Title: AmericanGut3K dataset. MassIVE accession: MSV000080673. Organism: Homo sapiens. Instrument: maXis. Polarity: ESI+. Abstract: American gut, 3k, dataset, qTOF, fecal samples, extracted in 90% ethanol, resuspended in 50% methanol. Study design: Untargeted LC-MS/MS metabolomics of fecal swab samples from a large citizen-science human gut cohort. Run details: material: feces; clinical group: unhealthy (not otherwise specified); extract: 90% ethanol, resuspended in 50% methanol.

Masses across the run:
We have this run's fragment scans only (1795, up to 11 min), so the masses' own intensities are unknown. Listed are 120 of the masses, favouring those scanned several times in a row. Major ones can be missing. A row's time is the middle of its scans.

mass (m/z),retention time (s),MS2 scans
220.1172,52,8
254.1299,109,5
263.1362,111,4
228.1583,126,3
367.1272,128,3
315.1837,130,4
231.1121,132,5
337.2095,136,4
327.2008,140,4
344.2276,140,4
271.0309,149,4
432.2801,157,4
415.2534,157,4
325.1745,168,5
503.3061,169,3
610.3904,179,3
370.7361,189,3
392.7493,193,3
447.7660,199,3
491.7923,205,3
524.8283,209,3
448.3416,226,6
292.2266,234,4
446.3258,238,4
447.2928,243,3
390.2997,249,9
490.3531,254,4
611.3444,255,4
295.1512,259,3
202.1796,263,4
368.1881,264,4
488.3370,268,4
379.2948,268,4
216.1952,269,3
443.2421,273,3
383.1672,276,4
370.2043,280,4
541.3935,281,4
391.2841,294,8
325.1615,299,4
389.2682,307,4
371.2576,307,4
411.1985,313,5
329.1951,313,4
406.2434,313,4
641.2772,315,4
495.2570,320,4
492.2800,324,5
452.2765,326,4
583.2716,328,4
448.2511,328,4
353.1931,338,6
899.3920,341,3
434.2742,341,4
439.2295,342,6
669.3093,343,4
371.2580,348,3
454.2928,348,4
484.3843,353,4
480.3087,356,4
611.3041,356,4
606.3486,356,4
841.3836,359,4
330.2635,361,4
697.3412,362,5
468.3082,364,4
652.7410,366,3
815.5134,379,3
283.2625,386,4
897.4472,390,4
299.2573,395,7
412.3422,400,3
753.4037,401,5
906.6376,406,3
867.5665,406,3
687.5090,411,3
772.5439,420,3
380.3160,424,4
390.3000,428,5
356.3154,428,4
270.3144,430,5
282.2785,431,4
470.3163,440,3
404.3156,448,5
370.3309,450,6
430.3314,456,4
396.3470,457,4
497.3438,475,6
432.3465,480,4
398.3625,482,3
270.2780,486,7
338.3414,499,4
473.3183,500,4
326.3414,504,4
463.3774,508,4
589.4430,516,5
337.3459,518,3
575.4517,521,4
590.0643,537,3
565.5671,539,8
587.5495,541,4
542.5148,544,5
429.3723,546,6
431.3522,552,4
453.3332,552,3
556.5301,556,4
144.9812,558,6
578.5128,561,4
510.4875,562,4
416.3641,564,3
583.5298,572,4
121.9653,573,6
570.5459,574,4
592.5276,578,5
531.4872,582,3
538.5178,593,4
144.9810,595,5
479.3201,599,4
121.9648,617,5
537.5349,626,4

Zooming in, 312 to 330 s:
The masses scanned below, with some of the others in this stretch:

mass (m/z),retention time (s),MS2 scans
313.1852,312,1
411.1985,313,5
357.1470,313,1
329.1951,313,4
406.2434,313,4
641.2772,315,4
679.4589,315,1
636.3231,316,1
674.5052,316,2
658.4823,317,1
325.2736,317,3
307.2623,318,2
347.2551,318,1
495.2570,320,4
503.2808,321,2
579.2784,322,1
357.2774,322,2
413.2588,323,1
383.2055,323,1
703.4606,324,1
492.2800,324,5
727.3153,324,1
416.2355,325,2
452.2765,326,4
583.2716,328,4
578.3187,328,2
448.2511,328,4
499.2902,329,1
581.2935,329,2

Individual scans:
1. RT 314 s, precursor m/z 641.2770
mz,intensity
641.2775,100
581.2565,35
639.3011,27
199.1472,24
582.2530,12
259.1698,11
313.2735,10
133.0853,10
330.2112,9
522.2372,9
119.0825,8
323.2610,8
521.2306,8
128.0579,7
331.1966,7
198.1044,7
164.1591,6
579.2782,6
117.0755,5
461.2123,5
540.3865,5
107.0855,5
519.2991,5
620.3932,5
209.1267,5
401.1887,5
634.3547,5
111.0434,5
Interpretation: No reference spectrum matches. Formula: undetermined. Mass differences fit C2H4O2 to 581.2565, C6H12O6 to 461.2123. By mass alone: 107.0855 C8H11+.

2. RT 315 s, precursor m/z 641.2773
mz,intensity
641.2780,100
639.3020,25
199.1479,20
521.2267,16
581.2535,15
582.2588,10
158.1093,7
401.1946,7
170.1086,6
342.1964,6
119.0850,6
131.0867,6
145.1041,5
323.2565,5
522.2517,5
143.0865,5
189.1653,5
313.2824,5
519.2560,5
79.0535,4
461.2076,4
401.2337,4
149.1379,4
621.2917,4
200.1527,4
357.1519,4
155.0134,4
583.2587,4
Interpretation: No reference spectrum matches. Formula: undetermined. Mass differences fit C2H4O2 to 581.2535. By mass alone: 119.0850 C9H11+, 79.0535 C6H7+.

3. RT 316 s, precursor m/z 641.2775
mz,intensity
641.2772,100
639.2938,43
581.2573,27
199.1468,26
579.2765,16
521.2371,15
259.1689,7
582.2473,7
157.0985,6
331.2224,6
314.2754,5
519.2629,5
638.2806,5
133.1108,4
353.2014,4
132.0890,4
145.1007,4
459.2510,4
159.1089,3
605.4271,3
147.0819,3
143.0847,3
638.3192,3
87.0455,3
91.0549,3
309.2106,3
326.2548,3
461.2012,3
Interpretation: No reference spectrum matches. Formula: undetermined. Mass differences fit C2H4O2 to 581.2573. By mass alone: 145.1007 C11H13+, 143.0847 C11H11+.

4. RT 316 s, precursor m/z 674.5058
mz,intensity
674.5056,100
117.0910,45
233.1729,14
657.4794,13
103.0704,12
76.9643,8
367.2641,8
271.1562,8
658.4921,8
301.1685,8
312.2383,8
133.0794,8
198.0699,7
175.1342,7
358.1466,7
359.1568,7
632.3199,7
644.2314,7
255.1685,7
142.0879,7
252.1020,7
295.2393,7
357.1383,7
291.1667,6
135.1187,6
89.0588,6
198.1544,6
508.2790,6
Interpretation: Ion formula C33H72NO12+; adduct and structure open. This scan alone may not settle the call.

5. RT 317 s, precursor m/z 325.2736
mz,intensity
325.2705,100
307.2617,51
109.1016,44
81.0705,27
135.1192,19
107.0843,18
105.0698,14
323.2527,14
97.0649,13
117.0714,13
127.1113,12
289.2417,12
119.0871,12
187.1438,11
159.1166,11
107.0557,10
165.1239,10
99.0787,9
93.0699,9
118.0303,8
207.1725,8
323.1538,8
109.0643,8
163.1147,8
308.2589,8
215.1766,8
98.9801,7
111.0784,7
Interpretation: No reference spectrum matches. Formula: undetermined. Mass differences fit H2O to 307.2617. By mass alone: 127.1113 C8H15O+, 109.1016 C8H13+, 105.0698 C8H9+, 97.0649 C6H9O+, 93.0699 C7H9+.

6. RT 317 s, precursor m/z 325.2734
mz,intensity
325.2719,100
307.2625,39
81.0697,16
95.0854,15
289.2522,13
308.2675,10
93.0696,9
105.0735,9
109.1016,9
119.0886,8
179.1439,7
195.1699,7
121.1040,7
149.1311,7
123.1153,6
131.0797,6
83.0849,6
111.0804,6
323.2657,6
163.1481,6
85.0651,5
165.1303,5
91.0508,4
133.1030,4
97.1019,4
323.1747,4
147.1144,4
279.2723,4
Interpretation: Ion formula C20H37O3+; adduct and structure open. Confidence 0.99.
Peak assignments: m/z 81.0697 C6H9+; m/z 83.0849 C6H11+; m/z 85.0651 C5H9O+; m/z 93.0696 C7H9+; m/z 95.0854 C7H11+; m/z 97.1019 C7H13+; m/z 109.1016 C8H13+; m/z 111.0804 C7H11O+; m/z 149.1311 C11H17+ (loss of C9H20O3); m/z 163.1481 C12H19+ (loss of C8H18O3); m/z 289.2522 C20H33O+ (loss of 2 H2O); m/z 307.2625 C20H35O2+ (loss of H2O)

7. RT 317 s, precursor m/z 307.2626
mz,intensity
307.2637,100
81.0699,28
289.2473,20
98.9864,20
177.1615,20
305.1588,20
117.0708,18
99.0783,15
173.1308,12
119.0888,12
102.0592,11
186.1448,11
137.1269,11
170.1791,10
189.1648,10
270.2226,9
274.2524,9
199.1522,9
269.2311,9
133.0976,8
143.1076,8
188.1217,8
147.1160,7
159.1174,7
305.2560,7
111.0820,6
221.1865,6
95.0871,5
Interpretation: Ion formula C20H35O2+; adduct and structure open.

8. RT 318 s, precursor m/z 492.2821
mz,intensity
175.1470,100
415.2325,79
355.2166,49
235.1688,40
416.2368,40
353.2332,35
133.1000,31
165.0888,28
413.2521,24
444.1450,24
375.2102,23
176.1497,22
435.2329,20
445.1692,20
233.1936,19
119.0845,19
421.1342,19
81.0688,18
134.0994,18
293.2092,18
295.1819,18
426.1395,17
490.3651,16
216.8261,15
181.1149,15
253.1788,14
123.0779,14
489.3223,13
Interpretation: Ion formula probably C23H42NO10+. This scan alone may not settle the call.

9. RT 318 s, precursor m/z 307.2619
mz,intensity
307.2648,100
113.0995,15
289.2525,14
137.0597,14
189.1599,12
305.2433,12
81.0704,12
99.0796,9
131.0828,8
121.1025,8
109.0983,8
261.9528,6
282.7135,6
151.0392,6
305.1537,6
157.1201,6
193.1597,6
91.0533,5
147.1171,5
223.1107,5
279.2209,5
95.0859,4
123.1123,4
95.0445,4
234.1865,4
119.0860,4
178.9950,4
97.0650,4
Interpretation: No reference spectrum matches. Formula: undetermined. By mass alone: 147.1171 C11H15+, 137.0597 C8H9O2+, 119.0860 C9H11+, 97.0650 C6H9O+, 95.0859 C7H11+, 91.0533 C7H7+, 81.0704 C6H9+.

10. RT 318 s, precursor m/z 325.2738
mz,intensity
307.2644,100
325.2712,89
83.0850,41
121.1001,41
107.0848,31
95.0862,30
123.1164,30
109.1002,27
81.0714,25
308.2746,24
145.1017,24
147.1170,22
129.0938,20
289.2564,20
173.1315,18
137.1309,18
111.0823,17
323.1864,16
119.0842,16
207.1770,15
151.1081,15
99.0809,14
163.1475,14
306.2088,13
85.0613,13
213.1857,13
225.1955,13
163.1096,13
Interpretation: Ion formula C20H37O3+; adduct and structure open.

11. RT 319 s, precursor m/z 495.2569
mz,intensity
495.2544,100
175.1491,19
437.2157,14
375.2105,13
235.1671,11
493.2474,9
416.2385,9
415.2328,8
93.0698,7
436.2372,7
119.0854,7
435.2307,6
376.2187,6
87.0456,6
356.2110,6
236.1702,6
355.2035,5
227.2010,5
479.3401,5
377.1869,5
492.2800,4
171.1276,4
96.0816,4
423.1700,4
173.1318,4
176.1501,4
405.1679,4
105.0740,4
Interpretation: Ion formula probably C24H40NaO9+. This scan alone may not settle the call.

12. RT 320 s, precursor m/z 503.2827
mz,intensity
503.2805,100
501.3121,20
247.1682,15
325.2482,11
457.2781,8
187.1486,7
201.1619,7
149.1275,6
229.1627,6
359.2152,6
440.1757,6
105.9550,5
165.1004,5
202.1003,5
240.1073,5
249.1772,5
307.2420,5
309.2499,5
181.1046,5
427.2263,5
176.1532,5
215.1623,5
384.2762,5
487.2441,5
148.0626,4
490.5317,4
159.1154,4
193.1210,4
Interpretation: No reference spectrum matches. Formula: undetermined. Mass differences fit CH2O2 to 457.2781. By mass alone: 149.1275 C6H17N2O2+.

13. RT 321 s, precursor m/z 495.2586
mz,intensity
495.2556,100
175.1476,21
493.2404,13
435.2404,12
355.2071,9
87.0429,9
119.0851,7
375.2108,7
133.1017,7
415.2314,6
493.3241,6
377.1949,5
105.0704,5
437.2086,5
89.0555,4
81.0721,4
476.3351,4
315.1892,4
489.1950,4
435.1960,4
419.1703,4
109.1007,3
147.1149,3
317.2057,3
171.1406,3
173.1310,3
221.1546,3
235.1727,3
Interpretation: Ion formula probably C26H39O9+. This scan alone may not settle the call.

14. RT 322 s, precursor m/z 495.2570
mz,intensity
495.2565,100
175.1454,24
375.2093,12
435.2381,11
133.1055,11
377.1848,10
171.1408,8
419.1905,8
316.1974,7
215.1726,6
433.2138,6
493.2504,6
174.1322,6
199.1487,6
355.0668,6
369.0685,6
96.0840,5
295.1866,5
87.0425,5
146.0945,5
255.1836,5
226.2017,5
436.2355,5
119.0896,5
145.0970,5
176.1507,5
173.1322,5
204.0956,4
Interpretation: Ion formula probably C24H40NaO9+. This scan alone may not settle the call.

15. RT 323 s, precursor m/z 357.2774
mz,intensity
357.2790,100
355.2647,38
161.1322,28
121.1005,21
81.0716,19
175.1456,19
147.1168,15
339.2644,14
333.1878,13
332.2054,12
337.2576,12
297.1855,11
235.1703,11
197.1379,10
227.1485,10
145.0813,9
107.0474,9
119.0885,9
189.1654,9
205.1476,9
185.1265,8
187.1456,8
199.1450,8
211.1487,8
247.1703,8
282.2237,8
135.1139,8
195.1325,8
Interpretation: Ion formula probably C24H37O2+.

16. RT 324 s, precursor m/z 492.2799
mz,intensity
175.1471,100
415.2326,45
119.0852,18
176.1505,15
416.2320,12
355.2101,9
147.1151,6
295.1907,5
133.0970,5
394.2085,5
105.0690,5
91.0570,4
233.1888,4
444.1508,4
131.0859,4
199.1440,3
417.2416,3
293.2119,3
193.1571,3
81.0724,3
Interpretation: C23H42NO10+; most likely C23H38O10 as [M+NH4]+. No structure assigned. Confidence 0.85.
Peak assignments: m/z 105.0690 C8H9+; m/z 119.0852 C9H11+; m/z 175.1471 C13H19+; m/z 233.1888 C16H25O+; m/z 295.1907 C17H27O4+ (loss of C6H15NO6); m/z 355.2101 C19H31O6+ (loss of C4H11NO4); m/z 415.2326 C21H35O8+ (loss of C2H7NO2)
Candidates for C23H38O10 [M+NH4]+, with the chance of each: (4,6,7,9-tetraacetyloxy-5-propyldecan-2-yl) acetate, CCCC(C(CC(C)OC(C)=O)OC(C)=O)C(OC(C)=O)C(CC(C)OC(C)=O)OC(C)=O (9%); CCCC(CC(CC(CC(CC(C)OC(C)=O)OC(C)=O)OC(C)=O)OC(C)=O)OC(C)=O (in silico) (5%); none of these (86%)

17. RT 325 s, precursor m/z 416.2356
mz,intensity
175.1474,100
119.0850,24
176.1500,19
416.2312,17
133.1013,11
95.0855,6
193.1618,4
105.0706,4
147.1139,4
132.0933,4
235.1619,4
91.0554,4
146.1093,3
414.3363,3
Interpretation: [M+H]+ of C23H33N3O2S; best candidate, uncertain: Cc1cc(C(C)(C)C)cc(C)c1CN1CCN(c2ccc(S(N)(=O)=O)cc2)CC1. Confidence 0.51.
Peak assignments: m/z 95.0855 C7H11+; m/z 119.0850 C9H11+; m/z 133.1013 C10H13+; m/z 175.1474 C13H19+; m/z 416.2312 C23H34N3O2S+ (precursor)
Candidates for C23H33N3O2S [M+H]+, with the chance of each: Cc1cc(C(C)(C)C)cc(C)c1CN1CCN(c2ccc(S(N)(=O)=O)cc2)CC1 (51%); none of these (49%)

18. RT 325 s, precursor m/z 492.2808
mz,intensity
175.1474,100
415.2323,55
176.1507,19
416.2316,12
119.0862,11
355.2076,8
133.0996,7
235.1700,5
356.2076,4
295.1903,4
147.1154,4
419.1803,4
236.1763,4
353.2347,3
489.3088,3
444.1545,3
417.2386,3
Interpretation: C23H42NO10+; most likely C23H38O10 as [M+NH4]+. No structure assigned. This scan alone may not settle the call. Confidence 0.86.
Peak assignments: m/z 175.1474 C13H19+; m/z 415.2323 C21H35O8+ (loss of C2H7NO2)

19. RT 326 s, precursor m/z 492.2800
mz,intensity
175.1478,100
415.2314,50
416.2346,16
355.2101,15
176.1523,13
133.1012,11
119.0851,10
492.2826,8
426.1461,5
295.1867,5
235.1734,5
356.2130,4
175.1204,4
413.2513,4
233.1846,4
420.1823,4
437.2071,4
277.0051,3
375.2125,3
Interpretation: C23H42NO10+; most likely C23H38O10 as [M+NH4]+. No structure assigned. Confidence 0.85. Likely class: Carboxylic acids and derivatives.
Peak assignments: m/z 119.0851 C9H11+; m/z 133.1012 C10H13+; m/z 175.1478 C13H19+; m/z 355.2101 C19H31O6+ (loss of C4H11NO4); m/z 415.2314 C21H35O8+ (loss of C2H7NO2); m/z 492.2826 C23H42NO10+ (precursor)
Candidates for C23H38O10 [M+NH4]+, with the chance of each: (4,6,7,9-tetraacetyloxy-5-propyldecan-2-yl) acetate, CCCC(C(CC(C)OC(C)=O)OC(C)=O)C(OC(C)=O)C(CC(C)OC(C)=O)OC(C)=O (9%); CCCC(CC(CC(CC(CC(C)OC(C)=O)OC(C)=O)OC(C)=O)OC(C)=O)OC(C)=O (in silico) (5%); none of these (86%)

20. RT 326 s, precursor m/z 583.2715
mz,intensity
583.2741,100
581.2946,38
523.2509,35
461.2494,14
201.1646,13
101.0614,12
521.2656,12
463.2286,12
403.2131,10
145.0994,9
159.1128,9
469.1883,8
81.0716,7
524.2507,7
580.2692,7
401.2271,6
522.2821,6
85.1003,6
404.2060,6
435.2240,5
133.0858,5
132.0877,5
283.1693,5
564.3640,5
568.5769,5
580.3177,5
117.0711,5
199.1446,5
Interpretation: Ion formula probably C27H44NaO12+. This scan alone may not settle the call.

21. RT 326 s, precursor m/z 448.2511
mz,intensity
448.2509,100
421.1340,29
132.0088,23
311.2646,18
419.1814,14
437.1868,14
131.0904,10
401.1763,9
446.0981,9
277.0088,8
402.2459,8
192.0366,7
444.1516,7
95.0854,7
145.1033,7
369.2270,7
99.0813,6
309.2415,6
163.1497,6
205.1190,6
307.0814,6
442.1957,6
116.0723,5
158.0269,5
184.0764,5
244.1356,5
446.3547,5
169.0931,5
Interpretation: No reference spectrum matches. Formula: undetermined. Mass differences fit CH2O2 to 402.2459. By mass alone: 95.0854 C7H11+.

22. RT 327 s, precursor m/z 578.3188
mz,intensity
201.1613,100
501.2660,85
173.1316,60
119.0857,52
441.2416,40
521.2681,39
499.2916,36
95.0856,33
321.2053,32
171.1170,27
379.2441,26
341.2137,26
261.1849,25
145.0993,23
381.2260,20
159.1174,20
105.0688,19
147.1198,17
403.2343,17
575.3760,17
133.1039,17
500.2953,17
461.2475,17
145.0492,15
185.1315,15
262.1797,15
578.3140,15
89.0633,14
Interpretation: Ion formula probably C27H48NO12+. This scan alone may not settle the call.

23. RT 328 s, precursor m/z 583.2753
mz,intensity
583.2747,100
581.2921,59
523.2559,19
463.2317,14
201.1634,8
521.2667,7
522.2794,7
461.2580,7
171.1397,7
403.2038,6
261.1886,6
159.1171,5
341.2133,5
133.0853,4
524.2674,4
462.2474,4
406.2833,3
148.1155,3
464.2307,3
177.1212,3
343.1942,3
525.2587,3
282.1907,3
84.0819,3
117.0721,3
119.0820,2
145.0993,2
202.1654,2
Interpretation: Ion formula probably C29H43O12+. This scan alone may not settle the call.

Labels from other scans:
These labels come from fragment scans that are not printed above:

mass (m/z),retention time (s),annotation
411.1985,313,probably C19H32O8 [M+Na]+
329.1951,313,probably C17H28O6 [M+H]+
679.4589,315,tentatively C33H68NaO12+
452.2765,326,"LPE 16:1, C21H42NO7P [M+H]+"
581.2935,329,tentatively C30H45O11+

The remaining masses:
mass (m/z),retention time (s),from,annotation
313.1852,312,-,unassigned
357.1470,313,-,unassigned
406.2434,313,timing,probably [M+NH4]+ of the molecule that gives 411.1985 (C19H32O8)
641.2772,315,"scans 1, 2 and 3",unassigned
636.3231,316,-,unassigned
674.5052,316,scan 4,probably C33H72NO12+
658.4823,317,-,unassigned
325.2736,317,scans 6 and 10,C20H37O3+
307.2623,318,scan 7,probably C20H35O2+
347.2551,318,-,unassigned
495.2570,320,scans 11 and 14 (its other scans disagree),tentatively C24H40NaO9+
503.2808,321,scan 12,unassigned
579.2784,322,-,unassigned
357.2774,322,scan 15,tentatively C24H37O2+
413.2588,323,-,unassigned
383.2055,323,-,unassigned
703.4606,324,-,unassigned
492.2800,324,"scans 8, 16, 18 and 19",probably C23H38O10 [M+NH4]+
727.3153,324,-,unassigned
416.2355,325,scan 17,"tentatively Cc1cc(C(C)(C)C)cc(C)c1CN1CCN(c2ccc(S(N)(=O)=O)cc2)CC1, C23H33N3O2S [M+H]+"
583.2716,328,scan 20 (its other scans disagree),tentatively C27H44NaO12+
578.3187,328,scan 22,tentatively C27H48NO12+
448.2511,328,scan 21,unassigned
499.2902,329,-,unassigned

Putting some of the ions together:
- At 313 s, 2 masses probably come from one molecule, C19H32O8: 411.1985 [M+Na]+ and 406.2434 [M+NH4]+.